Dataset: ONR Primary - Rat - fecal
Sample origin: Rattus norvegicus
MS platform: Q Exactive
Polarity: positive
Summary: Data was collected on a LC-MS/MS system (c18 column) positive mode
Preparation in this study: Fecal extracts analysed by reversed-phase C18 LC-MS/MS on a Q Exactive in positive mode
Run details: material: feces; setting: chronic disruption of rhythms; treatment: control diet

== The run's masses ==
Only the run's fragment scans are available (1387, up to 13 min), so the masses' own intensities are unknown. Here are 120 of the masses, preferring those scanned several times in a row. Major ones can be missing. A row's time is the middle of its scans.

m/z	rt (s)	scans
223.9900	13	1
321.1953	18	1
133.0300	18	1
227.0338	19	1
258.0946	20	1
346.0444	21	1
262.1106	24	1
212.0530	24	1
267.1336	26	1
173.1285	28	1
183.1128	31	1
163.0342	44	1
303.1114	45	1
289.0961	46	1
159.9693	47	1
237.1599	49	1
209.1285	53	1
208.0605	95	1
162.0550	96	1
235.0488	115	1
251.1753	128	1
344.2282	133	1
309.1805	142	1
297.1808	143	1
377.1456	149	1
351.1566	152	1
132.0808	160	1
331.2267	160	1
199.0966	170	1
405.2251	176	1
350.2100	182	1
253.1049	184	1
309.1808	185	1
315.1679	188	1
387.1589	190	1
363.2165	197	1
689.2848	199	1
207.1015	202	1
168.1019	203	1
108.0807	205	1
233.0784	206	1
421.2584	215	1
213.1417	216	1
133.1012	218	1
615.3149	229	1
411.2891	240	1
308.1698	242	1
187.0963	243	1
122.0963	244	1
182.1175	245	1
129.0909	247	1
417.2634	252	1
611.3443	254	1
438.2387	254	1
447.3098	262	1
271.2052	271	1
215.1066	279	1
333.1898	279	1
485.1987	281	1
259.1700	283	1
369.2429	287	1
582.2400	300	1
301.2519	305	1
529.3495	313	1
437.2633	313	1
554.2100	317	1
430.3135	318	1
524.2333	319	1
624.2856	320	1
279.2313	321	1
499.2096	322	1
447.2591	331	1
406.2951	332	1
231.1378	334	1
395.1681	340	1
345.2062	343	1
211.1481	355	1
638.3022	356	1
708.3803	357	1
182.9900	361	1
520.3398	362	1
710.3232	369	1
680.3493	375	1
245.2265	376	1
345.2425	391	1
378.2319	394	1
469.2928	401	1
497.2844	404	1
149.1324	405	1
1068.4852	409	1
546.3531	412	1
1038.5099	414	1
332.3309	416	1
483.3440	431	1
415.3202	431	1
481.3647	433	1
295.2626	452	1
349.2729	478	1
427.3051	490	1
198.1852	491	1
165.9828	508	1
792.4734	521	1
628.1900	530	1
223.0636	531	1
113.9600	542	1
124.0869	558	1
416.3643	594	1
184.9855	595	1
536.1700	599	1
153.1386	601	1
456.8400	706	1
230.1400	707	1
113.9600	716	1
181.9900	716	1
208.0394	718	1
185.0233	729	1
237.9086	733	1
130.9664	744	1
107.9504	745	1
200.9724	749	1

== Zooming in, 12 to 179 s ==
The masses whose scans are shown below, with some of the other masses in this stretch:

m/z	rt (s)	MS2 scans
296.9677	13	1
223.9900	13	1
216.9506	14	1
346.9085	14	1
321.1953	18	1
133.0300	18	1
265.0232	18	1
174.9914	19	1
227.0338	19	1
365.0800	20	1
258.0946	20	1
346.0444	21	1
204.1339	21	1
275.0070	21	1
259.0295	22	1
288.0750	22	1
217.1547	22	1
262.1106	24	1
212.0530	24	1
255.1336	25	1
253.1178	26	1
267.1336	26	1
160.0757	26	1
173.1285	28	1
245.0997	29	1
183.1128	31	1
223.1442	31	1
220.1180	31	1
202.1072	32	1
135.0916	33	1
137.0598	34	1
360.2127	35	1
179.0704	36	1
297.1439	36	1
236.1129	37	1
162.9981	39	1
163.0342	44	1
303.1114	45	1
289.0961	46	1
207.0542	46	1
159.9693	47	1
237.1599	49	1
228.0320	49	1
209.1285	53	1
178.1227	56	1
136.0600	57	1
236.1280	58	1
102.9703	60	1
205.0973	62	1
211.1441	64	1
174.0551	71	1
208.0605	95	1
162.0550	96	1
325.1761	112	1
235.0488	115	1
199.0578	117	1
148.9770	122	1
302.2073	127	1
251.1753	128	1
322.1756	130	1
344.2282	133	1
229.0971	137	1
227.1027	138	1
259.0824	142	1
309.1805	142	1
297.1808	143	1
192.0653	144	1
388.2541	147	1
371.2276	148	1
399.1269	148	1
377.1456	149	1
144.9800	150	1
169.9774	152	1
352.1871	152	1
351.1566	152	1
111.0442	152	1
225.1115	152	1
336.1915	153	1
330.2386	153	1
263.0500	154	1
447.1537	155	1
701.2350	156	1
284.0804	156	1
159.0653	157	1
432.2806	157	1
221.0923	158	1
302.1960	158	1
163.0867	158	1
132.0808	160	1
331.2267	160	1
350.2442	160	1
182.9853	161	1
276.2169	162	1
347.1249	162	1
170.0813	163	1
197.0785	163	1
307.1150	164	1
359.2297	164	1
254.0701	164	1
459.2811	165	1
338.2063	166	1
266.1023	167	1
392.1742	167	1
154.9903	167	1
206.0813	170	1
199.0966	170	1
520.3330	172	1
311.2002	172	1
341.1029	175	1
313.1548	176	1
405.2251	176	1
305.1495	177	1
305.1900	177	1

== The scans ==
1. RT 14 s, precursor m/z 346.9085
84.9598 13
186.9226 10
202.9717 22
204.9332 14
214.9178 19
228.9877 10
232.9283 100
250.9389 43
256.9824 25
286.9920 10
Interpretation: Reads as inorganic or metal-containing ion. Estimated probability 0.80.

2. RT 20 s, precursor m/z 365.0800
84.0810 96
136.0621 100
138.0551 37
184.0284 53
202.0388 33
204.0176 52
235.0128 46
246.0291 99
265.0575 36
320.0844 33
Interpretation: Fragments with one fitting formula: 138.0551 C7H8NO2+, 136.0621 C5H6N5+, 84.0810 C5H10N+. Often a marker: 136.0621 (protonated adenine), 84.0810 (lysine or pipecolate immonium); isomers are possible.

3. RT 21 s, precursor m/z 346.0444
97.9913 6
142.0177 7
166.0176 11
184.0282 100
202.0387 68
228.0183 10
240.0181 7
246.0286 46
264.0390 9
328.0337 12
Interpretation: Formula candidates: C9H18NO9P2+, score 0.41. Precursor loses H2O to 328.0337.

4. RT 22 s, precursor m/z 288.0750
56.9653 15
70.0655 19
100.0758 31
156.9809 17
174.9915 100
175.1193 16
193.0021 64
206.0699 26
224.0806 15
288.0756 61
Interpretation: Formula candidates: C8H20NO6P2+, score 0.52. If right, neutral C8H19NO6P2, [M+H]+. Under C8H20NO6P2+: peaks explained: 206.0699 C4H18NO4P2+, 193.0021 C2H11O6P2+, 174.9915 C2H9O5P2+, 156.9809 C2H7O4P2+, 100.0758 C5H10NO+, 70.0655 C4H8N+.

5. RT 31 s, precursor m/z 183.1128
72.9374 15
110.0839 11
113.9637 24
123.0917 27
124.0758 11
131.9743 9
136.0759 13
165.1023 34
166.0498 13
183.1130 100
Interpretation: The ion is C9H15N2O2+. A better scan would help confirm this. Estimated probability 0.94.
Candidates for C9H14N2O2 [M]+, with the chance of each:
4-(2,3-dimethylimidazol-3-ium-1-yl)butanoate, Cc1n(CCCC(=O)[O-])cc[n+]1C 14%
other 86%
Peak assignments:
123.0917 C7H11N2+ loss of C2H4O2
124.0758 C7H10NO+ loss of C2H5NO
136.0759 C8H10NO+ loss of CH5NO
165.1023 C9H13N2O+ loss of H2O
183.1130 precursor

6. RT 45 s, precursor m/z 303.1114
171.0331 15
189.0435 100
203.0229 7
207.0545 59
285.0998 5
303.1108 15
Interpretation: Formula candidates: C10H25O6P2+, score 0.49.

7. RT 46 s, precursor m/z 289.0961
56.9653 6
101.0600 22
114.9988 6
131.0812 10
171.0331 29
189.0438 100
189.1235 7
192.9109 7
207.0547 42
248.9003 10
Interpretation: Formula candidates: C10H17N4O4S+, score 0.44; C9H23O6P2+, score 0.43. Fragments with one fitting formula: 131.0812 C5H11N2O2+, 101.0600 C5H9O2+.

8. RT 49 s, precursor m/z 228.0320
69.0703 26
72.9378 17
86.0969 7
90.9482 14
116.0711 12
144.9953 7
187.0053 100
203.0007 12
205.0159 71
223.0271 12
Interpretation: Probably not a sample metabolite as such: iron adduct ion, FeC8H14NO3+. Estimated probability 0.83.

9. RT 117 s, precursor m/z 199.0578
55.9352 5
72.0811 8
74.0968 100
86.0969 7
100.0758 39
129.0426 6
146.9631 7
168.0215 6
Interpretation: Unassigned.

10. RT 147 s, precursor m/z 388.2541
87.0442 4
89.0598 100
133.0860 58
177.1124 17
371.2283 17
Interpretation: Likely Octaethylene glycol, OCCOCCOCCOCCOCCOCCOCCOCCO (C16H34O9, [M+NH4]+). Estimated probability 0.90. Class: Organooxygen compounds.
Candidates for C16H34O9 [M+NH4]+, with the chance of each:
Octaethylene glycol, OCCOCCOCCOCCOCCOCCOCCOCCO 90%
other 10%
Peak assignments:
87.0442 C4H7O2+
89.0598 C4H9O2+
133.0860 C6H13O3+
177.1124 C8H17O4+
371.2283 C16H35O9+ loss of NH3

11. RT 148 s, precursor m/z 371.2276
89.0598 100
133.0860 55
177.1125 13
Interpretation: Elutes with scan 10, and the two masses fit one molecule, C16H34O9, as [M+NH4]+ there and [M+H]+ here. Best structure, with high confidence: Octaethylene glycol, OCCOCCOCCOCCOCCOCCOCCOCCO (C16H34O9, [M+H]+). Estimated probability 0.92. Class: Organooxygen compounds.
Candidates for C16H34O9 [M+H]+, with the chance of each:
Octaethylene glycol, OCCOCCOCCOCCOCCOCCOCCOCCO 92%
other 8%
Peak assignments:
89.0598 C4H9O2+
133.0860 C6H13O3+
177.1125 C8H17O4+

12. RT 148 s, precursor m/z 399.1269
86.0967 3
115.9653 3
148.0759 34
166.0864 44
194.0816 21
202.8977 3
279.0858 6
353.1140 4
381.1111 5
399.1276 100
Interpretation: Likely Riboflavin, Cc1cc2nc3c(=O)[nH]c(=O)nc-3n(CC(O)C(O)C(O)CO)c2cc1C (C17H20N4O6, [M+Na]+). Estimated probability 0.86.
Candidates for C17H20N4O6 [M+Na]+, with the chance of each:
Riboflavin, Cc1cc2nc3c(=O)[nH]c(=O)nc-3n(CC(O)C(O)C(O)CO)c2cc1C 86%
other 14%
Peak assignments:
86.0967 C5H12N+
148.0759 C9H10NO+
166.0864 C9H12NO2+
194.0816 C10H12NO3+
399.1276 precursor

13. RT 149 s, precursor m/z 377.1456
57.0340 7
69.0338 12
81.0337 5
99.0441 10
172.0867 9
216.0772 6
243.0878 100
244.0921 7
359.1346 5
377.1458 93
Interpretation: Elutes with scan 12, and together they fit one molecule, C17H20N4O6, as [M+Na]+ there and [M+H]+ here. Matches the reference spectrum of Riboflavin. Formula C17H20N4O6, ion [M+H]+, structure Cc1cc2nc3c(O)nc(=O)nc-3n(CC(O)C(O)C(O)CO)c2cc1C. (Organoheterocyclic compounds > Pteridines and derivatives).
Peak assignments:
57.0340 C3H5O+
69.0338 C4H5O+
81.0337 C5H5O+
99.0441 C5H7O2+
172.0867 C10H10N3+
216.0772 C11H10N3O2+
243.0878 C12H11N4O2+
359.1346 C17H19N4O5+ loss of H2O
377.1458 precursor

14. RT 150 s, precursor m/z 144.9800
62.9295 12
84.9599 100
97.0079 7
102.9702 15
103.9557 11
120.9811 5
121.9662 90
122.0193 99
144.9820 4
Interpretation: Reads as inorganic or metal-containing ion. Estimated probability 0.80.

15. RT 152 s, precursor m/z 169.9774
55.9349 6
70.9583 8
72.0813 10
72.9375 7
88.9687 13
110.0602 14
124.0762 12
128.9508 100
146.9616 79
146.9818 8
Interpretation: Reads as inorganic or metal-containing ion. Estimated probability 0.80.

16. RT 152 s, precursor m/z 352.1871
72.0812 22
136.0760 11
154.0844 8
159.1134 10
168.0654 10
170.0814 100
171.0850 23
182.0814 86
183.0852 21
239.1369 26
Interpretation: Likely formula C17H25N3O5 ([M+H]+, ion C17H26N3O5+). Estimated probability 0.84. Class: Polypeptides. A better scan would help confirm this.
Candidates for C17H25N3O5 [M+H]+, with the chance of each:
Val-Ser-Phe, CC(C)C(N)C(=O)NC(CO)C(=O)NC(Cc1ccccc1)C(=O)O 21%
other 79%
Peak assignments:
72.0812 C4H10N+
136.0760 C8H10NO+
159.1134 C7H15N2O2+
168.0654 C8H10NO3+
170.0814 C8H12NO3+
182.0814 C9H12NO3+

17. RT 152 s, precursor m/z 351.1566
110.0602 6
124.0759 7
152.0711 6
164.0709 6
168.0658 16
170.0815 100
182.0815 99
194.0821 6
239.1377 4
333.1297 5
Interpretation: Fragments with one fitting formula: 170.0815 C8H12NO3+, 168.0658 C8H10NO3+, 152.0711 C8H10NO2+, 124.0759 C7H10NO+, 110.0602 C6H8NO+.

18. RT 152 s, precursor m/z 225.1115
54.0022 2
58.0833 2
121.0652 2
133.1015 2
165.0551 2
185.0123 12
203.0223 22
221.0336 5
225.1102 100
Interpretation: Fragments with one fitting formula: 133.1015 C10H13+, 121.0652 C8H9O+.

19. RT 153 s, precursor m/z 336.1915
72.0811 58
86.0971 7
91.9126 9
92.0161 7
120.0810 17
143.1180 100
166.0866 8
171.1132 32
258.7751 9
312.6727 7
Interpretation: [M+H]+ of C17H25N3O4; a weak lead is Ala-Val-Phe, CC(N)C(=O)NC(C(=O)NC(Cc1ccccc1)C(=O)O)C(C)C or something close to it. Estimated probability 0.53. Class: Polypeptides.
Candidates for C17H25N3O4 [M+H]+, with the chance of each:
Ala-Val-Phe, CC(N)C(=O)NC(C(=O)NC(Cc1ccccc1)C(=O)O)C(C)C 25%
Val-Ala-Phe, CC(NC(=O)C(N)C(C)C)C(=O)NC(Cc1ccccc1)C(=O)O 7%
other 68%
Peak assignments:
72.0811 C4H10N+
86.0971 C5H12N+
120.0810 C8H10N+
143.1180 C7H15N2O+
166.0866 C9H12NO2+
171.1132 C8H15N2O2+

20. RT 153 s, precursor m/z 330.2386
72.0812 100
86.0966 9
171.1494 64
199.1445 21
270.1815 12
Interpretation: Likely formula C16H31N3O4 ([M+H]+, ion C16H32N3O4+). Estimated probability 0.99.
Candidates for C16H31N3O4 [M+H]+, with the chance of each:
Val-Val-Leu, CC(C)CC(NC(=O)C(NC(=O)C(N)C(C)C)C(C)C)C(=O)O 29%
Val-Val-Ile, CCC(C)C(NC(=O)C(NC(=O)C(N)C(C)C)C(C)C)C(=O)O 18%
other 53%
Peak assignments:
72.0812 C4H10N+
86.0966 C5H12N+
171.1494 C9H19N2O+
199.1445 C10H19N2O2+
270.1815 C13H24N3O3+ loss of C3H8O

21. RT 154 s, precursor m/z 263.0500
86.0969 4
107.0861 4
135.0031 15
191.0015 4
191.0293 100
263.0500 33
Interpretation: Formula candidates: C10H16O4PS+, score 0.32.

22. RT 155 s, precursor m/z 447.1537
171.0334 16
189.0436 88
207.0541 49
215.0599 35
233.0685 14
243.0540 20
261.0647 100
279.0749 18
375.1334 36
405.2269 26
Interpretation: Ion formula probably C23H24N2NaO6+. This ion alone may not settle the call. Estimated probability 0.65.
Peak assignments:
233.0685 C13H10N2NaO+
243.0540 C14H8N2NaO+
261.0647 C14H10N2NaO2+
279.0749 C14H12N2NaO3+

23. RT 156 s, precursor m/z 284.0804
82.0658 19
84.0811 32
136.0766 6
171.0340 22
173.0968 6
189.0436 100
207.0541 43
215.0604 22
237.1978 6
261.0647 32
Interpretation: Fragments with one fitting formula: 84.0811 C5H10N+, 82.0658 C5H8N+. Often a marker: 84.0811 (lysine or pipecolate immonium); isomers are possible.

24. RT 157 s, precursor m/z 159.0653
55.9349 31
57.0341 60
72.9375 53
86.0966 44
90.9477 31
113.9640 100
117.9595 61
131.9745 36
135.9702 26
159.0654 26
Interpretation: Fragments with one fitting formula: 57.0341 C3H5O+.

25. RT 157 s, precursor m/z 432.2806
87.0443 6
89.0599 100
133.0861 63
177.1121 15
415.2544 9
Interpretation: Likely Nonaethylene glycol, OCCOCCOCCOCCOCCOCCOCCOCCOCCO (C18H38O10, [M+NH4]+). Estimated probability 0.88. Class: Organooxygen compounds.
Candidates for C18H38O10 [M+NH4]+, with the chance of each:
Nonaethylene glycol, OCCOCCOCCOCCOCCOCCOCCOCCOCCO 88%
other 12%
Peak assignments:
87.0443 C4H7O2+
89.0599 C4H9O2+
133.0861 C6H13O3+
177.1121 C8H17O4+
415.2544 C18H39O10+ loss of NH3

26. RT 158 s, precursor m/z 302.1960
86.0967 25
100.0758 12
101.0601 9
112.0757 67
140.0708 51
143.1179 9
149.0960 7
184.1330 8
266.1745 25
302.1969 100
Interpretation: Likely formula C15H27NO5 ([M+H]+, ion C15H28NO5+). Estimated probability 0.90.
Peak assignments:
86.0967 C5H12N+
100.0758 C5H10NO+
101.0601 C5H9O2+
112.0757 C6H10NO+
140.0708 C7H10NO2+
149.0960 C10H13O+
184.1330 C10H18NO2+
266.1745 C15H24NO3+ loss of 2 H2O
302.1969 precursor

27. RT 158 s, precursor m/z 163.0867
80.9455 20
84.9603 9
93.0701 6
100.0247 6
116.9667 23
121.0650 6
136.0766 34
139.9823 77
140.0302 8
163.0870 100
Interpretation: Ion formula probably C9H11N2O+.

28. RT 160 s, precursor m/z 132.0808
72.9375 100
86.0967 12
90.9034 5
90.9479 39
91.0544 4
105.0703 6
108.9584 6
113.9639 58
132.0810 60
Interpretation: Ion formula probably C9H10N+. Some main peaks are unassigned, so the spectrum may be mixed.

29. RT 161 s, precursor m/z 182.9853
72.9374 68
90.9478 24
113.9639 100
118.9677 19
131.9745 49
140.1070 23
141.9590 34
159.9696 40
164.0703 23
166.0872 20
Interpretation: Reads as inorganic or metal-containing ion. Estimated probability 0.80.

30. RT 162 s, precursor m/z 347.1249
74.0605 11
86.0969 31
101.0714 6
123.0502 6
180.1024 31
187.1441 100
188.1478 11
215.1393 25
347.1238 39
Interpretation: Ion formula probably C17H19N2O6+. A better scan would help confirm this.

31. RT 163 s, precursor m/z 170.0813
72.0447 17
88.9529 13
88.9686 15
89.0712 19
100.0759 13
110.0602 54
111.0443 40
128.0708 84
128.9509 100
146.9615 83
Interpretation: The ion is C8H12NO3+. Estimated probability 0.96.
Peak assignments:
72.0447 C3H6NO+ loss of C5H6O2
100.0759 C5H10NO+ loss of C3H2O2
110.0602 C6H8NO+ loss of C2H4O2
111.0443 C6H7O2+ loss of C2H5NO
128.0708 C6H10NO2+ loss of C2H2O

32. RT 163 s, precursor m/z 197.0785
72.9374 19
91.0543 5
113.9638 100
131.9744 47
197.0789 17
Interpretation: Reads as inorganic or metal-containing ion. Estimated probability 0.80.

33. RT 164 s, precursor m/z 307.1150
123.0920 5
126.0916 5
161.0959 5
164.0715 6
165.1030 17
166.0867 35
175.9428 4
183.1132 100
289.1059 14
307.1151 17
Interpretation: Ion formula probably C14H20NaO6+. A better scan would help confirm this.

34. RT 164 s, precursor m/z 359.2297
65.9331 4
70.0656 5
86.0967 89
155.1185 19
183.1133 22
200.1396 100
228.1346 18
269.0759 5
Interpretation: [M+H]+ of C16H30N4O5; a weak lead is Asn-Ile-Leu, CCC(C)C(NC(=O)C(N)CC(N)=O)C(=O)NC(CC(C)C)C(=O)O or something close to it. Estimated probability 0.52. Class: Polypeptides.
Peak assignments:
70.0656 C4H8N+
86.0967 C5H12N+
155.1185 C8H15N2O+
183.1133 C9H15N2O2+
200.1396 C9H18N3O2+
228.1346 C10H18N3O3+

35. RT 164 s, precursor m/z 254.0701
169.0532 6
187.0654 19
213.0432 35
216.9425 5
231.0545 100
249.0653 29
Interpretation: Reads as metal adduct ion. Estimated probability 0.73.

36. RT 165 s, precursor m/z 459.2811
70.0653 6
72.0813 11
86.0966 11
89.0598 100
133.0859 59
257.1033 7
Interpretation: Formula candidates: C21H39N4O7+, score 0.19. Fragments with one fitting formula: 133.0859 C6H13O3+, 89.0598 C4H9O2+, 86.0966 C5H12N+, 72.0813 C4H10N+, 70.0653 C4H8N+. Often a marker: 133.0859 (polyethylene glycol unit), 89.0598 (polyethylene glycol unit); isomers are possible.

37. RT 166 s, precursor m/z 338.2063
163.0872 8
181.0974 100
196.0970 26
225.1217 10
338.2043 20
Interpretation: Ion formula probably C15H29N3NaO4+. A better scan would help confirm this. Estimated probability 0.79.
Peak assignments:
163.0872 C9H11N2O+
181.0974 C9H13N2O2+
196.0970 C10H14NO3+
225.1217 C9H18N2NaO3+
338.2043 precursor

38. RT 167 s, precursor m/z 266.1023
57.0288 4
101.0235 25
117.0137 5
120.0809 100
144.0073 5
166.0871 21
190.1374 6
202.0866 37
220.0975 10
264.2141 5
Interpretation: Likely N-succinyl-phenylalanine, O=C(O)CCC(=O)NC(Cc1ccccc1)C(=O)O (C13H15NO5, [M+H]+). Estimated probability 0.75. Class: Carboxylic acids and derivatives.
Candidates for C13H15NO5 [M+H]+, with the chance of each:
N-succinyl-phenylalanine, O=C(O)CCC(=O)NC(Cc1ccccc1)C(=O)O 75%
other 25%
Peak assignments:
101.0235 C4H5O3+
120.0809 C8H10N+ phenylalanine immonium
166.0871 C9H12NO2+
202.0866 C12H12NO2+ loss of CH2O2 + H2O
220.0975 C12H14NO3+ loss of CH2O2

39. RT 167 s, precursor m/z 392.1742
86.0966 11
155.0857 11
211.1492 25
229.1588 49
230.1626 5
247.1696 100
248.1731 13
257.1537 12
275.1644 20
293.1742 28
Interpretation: Formula candidates: C20H27ClN3O3+, score 0.09. Fragments with one fitting formula: 155.0857 C12H11+, 86.0966 C5H12N+.

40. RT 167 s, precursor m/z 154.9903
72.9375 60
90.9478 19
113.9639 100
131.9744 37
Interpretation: Reads as inorganic or metal-containing ion. Estimated probability 0.80.

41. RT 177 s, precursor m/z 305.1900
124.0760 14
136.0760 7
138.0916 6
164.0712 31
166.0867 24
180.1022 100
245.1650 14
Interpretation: Unassigned.

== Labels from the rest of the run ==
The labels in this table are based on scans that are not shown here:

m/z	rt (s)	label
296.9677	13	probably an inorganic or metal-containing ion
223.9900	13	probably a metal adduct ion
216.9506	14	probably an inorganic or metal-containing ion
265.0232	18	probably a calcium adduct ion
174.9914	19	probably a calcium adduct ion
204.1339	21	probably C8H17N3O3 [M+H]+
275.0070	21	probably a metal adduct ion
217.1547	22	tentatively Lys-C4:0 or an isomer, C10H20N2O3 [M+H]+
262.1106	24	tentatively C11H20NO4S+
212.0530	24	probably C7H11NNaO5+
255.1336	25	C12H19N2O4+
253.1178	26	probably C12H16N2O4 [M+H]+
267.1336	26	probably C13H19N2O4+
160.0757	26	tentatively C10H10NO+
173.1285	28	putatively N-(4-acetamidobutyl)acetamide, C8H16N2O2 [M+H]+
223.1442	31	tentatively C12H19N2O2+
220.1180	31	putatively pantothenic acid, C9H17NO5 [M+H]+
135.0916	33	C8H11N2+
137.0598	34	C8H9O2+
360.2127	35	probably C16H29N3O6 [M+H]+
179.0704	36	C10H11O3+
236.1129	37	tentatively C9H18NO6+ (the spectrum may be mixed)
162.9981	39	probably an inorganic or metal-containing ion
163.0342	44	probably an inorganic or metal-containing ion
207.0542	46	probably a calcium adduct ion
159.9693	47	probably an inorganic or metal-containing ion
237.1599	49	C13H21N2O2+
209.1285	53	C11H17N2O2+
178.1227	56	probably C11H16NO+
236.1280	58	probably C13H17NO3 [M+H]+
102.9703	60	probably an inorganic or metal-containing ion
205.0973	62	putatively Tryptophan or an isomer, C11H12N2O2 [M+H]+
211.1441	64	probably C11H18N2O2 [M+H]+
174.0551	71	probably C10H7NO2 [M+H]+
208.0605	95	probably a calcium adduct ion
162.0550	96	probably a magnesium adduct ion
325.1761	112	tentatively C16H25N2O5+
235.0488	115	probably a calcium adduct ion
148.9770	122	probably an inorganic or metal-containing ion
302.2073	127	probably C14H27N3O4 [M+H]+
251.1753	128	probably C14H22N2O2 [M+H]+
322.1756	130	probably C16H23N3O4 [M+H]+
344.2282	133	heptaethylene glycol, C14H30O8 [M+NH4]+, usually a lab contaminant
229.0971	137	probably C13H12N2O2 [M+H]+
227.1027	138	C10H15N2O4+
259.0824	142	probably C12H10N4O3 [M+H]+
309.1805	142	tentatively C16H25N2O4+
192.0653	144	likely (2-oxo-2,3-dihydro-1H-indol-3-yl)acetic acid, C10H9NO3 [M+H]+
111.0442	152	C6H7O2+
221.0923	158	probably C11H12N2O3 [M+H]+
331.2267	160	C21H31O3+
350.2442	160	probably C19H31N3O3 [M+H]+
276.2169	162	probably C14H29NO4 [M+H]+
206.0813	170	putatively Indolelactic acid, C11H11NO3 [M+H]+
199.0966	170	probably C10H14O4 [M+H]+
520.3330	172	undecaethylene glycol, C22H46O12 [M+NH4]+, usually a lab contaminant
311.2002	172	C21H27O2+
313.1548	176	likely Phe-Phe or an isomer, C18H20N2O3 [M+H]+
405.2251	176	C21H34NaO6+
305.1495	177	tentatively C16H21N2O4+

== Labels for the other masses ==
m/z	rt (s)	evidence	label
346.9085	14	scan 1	probably an inorganic or metal-containing ion
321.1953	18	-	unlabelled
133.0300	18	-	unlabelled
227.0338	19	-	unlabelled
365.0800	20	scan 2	unlabelled
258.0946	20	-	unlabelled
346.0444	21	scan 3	unlabelled
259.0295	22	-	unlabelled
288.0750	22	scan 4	unlabelled
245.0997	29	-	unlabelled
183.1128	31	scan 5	probably C9H15N2O2+
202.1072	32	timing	probably [M+H-H2O]+ of the molecule that gives 220.1180 (putatively pantothenic acid)
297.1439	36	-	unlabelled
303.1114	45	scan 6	unlabelled
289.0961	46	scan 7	unlabelled
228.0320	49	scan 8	probably an iron adduct ion
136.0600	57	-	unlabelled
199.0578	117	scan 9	unlabelled
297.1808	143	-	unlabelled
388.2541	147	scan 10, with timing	probably [M+NH4]+ of the molecule that gives 371.2276 (Octaethylene glycol), usually a lab contaminant
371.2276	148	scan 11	Octaethylene glycol, C16H34O9 [M+H]+, usually a lab contaminant
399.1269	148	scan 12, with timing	probably [M+Na]+ of the molecule that gives 377.1456 (putatively Riboflavin)
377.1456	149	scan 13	putatively Riboflavin, C17H20N4O6 [M+H]+
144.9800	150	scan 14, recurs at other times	probably an inorganic or metal-containing ion (perhaps background, or a peak's tail)
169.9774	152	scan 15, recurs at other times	probably an inorganic or metal-containing ion (perhaps background, or a peak's tail)
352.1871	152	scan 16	probably C17H25N3O5 [M+H]+
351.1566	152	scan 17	unlabelled
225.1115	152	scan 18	unlabelled
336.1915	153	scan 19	tentatively Ala-Val-Phe or an isomer, C17H25N3O4 [M+H]+
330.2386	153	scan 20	probably C16H31N3O4 [M+H]+
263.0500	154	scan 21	unlabelled
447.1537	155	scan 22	tentatively C23H24N2NaO6+
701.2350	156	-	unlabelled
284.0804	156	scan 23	unlabelled
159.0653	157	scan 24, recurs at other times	unlabelled (perhaps background, or a peak's tail)
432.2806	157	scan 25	likely Nonaethylene glycol, C18H38O10 [M+NH4]+, usually a lab contaminant
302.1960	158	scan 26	probably C15H27NO5 [M+H]+
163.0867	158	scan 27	tentatively C9H11N2O+
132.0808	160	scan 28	tentatively C9H10N+ (the spectrum may be mixed)
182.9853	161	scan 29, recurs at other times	probably an inorganic or metal-containing ion (perhaps background, or a peak's tail)
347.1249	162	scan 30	tentatively C17H19N2O6+
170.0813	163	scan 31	C8H12NO3+
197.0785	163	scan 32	probably an inorganic or metal-containing ion
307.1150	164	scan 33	tentatively C14H20NaO6+
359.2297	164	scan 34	tentatively Asn-Ile-Leu or an isomer, C16H30N4O5 [M+H]+
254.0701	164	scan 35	probably a metal adduct ion
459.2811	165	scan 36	unlabelled
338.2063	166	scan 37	tentatively C15H29N3NaO4+
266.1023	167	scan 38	likely N-succinyl-phenylalanine, C13H15NO5 [M+H]+
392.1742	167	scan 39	unlabelled
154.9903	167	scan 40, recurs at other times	probably an inorganic or metal-containing ion (perhaps background, or a peak's tail)
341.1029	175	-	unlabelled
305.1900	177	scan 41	unlabelled

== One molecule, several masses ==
- At 31 s, 2 masses probably come from one molecule, putatively pantothenic acid (C9H17NO5): 220.1180 [M+H]+ and 202.1072 [M+H-H2O]+.
- At 148 s, 2 masses probably come from one molecule, Octaethylene glycol (C16H34O9), usually a lab contaminant: 371.2276 [M+H]+ and 388.2541 [M+NH4]+.
- At 149 s, 2 masses probably come from one molecule, putatively Riboflavin (C17H20N4O6): 377.1456 [M+H]+ and 399.1269 [M+Na]+.